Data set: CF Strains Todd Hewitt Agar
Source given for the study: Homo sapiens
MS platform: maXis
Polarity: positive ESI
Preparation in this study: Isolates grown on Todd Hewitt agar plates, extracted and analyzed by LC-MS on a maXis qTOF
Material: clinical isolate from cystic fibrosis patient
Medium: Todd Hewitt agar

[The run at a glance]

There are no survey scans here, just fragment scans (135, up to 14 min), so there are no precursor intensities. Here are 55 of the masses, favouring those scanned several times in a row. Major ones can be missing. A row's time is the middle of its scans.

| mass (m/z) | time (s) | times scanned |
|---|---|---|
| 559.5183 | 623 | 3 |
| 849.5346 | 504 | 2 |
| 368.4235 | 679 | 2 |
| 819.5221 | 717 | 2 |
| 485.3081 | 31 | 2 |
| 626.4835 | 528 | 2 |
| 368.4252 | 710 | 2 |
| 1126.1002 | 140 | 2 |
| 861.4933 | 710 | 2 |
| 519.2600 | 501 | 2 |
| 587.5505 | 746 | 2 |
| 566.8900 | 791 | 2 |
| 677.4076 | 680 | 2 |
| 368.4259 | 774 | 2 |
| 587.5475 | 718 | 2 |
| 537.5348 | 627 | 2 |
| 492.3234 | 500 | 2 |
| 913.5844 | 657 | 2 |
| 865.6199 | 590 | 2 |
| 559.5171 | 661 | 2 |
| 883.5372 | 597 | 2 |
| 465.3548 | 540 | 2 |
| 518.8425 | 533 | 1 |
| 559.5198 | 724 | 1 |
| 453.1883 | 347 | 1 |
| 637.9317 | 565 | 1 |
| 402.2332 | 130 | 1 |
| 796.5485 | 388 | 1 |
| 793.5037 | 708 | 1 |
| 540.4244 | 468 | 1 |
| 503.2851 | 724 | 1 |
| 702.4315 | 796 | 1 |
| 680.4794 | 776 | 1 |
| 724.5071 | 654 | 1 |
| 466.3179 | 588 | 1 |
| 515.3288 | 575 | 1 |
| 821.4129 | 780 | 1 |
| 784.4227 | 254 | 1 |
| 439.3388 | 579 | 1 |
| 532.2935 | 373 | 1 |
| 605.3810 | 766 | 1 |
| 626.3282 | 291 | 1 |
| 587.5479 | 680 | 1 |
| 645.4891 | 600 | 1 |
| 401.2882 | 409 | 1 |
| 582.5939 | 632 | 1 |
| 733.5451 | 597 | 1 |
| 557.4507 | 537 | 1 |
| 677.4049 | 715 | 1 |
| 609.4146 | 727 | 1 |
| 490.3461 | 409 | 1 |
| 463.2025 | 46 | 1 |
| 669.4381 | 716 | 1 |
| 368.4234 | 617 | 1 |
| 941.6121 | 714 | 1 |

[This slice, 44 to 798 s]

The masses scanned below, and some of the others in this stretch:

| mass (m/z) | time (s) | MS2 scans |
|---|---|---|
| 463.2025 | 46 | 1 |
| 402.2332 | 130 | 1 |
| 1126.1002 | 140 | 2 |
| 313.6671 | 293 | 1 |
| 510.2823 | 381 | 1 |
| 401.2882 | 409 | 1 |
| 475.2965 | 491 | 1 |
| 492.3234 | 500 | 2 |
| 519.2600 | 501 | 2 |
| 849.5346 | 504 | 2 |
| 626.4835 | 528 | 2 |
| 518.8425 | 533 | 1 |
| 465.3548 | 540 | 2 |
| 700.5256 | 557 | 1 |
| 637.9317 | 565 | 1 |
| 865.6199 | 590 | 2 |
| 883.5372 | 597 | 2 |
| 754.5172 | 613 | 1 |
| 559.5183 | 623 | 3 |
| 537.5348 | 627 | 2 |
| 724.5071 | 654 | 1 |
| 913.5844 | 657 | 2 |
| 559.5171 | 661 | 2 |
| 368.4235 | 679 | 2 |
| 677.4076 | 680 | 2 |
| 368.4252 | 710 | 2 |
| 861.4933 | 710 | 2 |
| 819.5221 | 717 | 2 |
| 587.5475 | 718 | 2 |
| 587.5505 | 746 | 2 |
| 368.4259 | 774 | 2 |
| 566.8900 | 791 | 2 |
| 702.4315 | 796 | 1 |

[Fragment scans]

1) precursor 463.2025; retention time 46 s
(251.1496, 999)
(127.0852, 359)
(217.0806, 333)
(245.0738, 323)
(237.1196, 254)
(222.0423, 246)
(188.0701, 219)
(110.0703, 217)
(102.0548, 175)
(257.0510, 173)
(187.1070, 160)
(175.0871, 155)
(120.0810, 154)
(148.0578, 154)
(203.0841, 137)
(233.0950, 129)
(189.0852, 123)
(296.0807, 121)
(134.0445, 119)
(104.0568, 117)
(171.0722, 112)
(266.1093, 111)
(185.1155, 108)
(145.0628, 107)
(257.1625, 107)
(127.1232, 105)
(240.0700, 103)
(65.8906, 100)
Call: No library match. No formula scored well. Fragments with one fitting formula: 127.1232 C7H15N2+, 120.0810 C8H10N+, 102.0548 C4H8NO2+. Often a marker: 120.0810 (phenylalanine immonium); isomers are possible.

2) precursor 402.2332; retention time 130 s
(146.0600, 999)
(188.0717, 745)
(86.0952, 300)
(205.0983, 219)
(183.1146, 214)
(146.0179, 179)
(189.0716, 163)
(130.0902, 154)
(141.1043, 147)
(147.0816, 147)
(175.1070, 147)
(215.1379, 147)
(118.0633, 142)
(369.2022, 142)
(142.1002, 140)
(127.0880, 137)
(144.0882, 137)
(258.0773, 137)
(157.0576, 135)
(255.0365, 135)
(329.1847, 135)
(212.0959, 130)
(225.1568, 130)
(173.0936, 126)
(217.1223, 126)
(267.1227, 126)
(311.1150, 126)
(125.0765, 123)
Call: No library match. No formula scored well. Fragments with one fitting formula: 86.0952 C5H12N+. Often a marker: 86.0952 (leucine or isoleucine immonium); isomers are possible.

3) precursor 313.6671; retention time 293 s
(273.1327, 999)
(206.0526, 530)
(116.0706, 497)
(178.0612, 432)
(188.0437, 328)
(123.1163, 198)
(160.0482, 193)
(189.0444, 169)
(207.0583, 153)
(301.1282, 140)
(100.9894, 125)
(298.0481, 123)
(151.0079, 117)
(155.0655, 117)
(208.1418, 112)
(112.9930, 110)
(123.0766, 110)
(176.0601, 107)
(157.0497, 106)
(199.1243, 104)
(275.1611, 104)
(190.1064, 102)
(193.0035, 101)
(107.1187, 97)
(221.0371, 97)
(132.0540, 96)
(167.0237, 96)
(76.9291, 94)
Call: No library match. No formula scored well.

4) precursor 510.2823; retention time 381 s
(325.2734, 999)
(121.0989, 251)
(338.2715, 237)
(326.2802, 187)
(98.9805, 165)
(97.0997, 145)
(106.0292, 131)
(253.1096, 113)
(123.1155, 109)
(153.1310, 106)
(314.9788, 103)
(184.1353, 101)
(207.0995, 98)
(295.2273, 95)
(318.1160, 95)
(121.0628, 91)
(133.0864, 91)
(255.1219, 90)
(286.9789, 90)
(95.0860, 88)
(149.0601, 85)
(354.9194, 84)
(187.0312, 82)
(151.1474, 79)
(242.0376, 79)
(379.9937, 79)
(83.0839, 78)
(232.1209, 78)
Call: Likely the lipid LPS 17:1 (C23H44NO9P, [M+H]+).
Peak assignments: m/z 325.2734 C20H37O3+ (C3H8NO6P lost); m/z 295.2273 C18H31O3+; m/z 255.1219 C13H19O5+; m/z 207.0995 C12H15O3+; m/z 151.1474 C11H19+; m/z 149.0601 C9H9O2+; m/z 133.0864 C6H13O3+; m/z 123.1155 C9H15+; m/z 106.0292 C6H4NO+; m/z 97.0997 C7H13+; m/z 95.0860 C7H11+; m/z 83.0839 C6H11+

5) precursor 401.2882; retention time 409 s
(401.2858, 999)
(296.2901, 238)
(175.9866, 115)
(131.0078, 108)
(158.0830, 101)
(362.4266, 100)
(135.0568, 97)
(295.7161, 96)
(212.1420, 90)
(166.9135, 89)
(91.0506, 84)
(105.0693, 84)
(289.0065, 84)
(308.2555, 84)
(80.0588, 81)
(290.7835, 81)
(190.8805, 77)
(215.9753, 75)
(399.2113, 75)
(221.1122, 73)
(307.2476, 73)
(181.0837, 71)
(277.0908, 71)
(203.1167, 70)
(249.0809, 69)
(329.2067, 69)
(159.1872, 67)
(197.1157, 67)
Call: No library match. No formula scored well. Fragments with one fitting formula: 105.0693 C8H9+.

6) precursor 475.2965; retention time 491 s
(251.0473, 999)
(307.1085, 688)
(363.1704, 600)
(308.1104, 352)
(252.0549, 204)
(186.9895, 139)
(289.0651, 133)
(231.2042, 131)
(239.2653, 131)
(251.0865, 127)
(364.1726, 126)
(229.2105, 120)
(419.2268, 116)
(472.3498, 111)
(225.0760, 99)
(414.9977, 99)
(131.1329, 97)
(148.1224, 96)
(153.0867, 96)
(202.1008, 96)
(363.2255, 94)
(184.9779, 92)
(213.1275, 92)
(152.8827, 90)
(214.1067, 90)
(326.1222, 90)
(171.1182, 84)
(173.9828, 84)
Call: C28H44O4P+; most likely C28H43O4P as [M+H]+. No structure assigned.

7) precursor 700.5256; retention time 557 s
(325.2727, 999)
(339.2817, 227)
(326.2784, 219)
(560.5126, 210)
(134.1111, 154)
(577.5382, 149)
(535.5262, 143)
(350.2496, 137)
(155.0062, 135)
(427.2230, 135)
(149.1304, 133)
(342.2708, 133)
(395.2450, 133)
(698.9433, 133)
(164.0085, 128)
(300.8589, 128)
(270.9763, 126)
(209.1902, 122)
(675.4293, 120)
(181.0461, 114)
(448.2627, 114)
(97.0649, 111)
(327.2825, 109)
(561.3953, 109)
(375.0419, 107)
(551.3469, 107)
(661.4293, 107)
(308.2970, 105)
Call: Tentative composition C39H75NO7P+. Class: Glycerophospholipids.
Peak assignments: m/z 560.5126 C33H71NO3P+ (C6H4O4 lost); m/z 325.2727 C20H37O3+; m/z 209.1902 C14H25O+; m/z 97.0649 C6H9O+

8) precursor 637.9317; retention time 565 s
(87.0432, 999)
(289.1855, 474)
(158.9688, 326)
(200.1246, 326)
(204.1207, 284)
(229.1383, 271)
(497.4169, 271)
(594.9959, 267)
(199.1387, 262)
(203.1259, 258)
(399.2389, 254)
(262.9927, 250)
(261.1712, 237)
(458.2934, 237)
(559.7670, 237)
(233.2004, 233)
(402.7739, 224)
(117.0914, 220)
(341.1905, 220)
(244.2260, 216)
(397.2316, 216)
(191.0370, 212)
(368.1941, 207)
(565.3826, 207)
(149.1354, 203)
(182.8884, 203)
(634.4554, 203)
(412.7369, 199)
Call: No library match. No formula scored well. Fragments with one fitting formula: 117.0914 C6H13O2+, 87.0432 C4H7O2+.

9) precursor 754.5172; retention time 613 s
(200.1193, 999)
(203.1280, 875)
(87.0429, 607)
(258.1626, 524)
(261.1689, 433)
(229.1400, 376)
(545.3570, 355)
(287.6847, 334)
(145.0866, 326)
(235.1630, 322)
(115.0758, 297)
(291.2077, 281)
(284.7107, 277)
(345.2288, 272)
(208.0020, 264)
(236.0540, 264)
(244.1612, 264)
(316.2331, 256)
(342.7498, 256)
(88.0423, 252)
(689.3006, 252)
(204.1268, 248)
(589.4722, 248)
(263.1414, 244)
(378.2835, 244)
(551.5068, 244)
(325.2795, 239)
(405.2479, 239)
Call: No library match. No formula scored well. Fragments with one fitting formula: 115.0758 C6H11O2+, 87.0429 C4H7O2+.

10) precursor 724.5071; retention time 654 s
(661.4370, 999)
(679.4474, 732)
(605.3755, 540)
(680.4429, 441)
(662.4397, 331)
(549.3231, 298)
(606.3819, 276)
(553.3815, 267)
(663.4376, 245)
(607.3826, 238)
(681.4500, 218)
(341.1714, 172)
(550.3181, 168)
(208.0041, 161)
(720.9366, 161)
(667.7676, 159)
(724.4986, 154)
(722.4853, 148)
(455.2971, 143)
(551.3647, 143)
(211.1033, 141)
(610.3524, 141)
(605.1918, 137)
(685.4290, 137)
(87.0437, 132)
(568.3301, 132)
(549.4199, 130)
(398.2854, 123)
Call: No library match. No formula scored well. Losses from the precursor: C2H7N to 679.4474. Fragments with one fitting formula: 87.0437 C4H7O2+.

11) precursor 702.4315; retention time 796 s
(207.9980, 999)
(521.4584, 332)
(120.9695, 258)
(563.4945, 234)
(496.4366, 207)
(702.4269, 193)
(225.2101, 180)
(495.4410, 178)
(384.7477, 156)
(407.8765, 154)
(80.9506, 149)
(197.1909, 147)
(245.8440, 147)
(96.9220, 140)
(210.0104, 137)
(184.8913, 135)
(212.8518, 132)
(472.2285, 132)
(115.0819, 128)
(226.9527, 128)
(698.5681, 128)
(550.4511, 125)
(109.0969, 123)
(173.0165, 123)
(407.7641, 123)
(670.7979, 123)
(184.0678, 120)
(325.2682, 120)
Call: Tentative composition C34H66NNaO10P+.

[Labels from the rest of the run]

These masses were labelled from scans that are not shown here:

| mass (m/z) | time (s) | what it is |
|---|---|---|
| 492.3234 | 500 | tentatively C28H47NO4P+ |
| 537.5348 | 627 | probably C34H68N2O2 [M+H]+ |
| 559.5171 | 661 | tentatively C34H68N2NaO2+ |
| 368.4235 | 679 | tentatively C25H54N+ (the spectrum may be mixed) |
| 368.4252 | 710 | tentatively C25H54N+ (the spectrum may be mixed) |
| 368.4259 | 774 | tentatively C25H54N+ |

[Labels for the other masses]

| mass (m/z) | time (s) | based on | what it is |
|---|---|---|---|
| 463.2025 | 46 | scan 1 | unassigned |
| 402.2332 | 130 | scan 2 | unassigned |
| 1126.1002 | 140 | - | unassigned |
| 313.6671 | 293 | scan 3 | unassigned |
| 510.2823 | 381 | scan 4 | likely LPS 17:1, C23H44NO9P [M+H]+ |
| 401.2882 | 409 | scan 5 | unassigned |
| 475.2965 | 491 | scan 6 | probably C28H43O4P [M+H]+ |
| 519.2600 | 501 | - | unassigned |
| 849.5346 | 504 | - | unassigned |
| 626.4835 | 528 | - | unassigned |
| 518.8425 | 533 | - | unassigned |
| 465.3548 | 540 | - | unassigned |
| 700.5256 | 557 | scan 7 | tentatively C39H75NO7P+ |
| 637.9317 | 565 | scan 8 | unassigned |
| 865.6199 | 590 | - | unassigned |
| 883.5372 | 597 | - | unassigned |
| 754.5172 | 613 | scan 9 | unassigned |
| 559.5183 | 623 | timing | probably [M+Na]+ of the molecule that gives 537.5348 (C34H68N2O2) |
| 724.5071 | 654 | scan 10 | unassigned |
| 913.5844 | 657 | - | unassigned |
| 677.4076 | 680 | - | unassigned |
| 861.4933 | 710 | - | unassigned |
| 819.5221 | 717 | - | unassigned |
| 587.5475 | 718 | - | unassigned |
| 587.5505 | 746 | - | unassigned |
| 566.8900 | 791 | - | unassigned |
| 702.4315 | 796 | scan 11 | tentatively C34H66NNaO10P+ |

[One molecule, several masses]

- At 627 s, 2 masses probably come from one molecule, C34H68N2O2: 537.5348 [M+H]+ and 559.5183 [M+Na]+.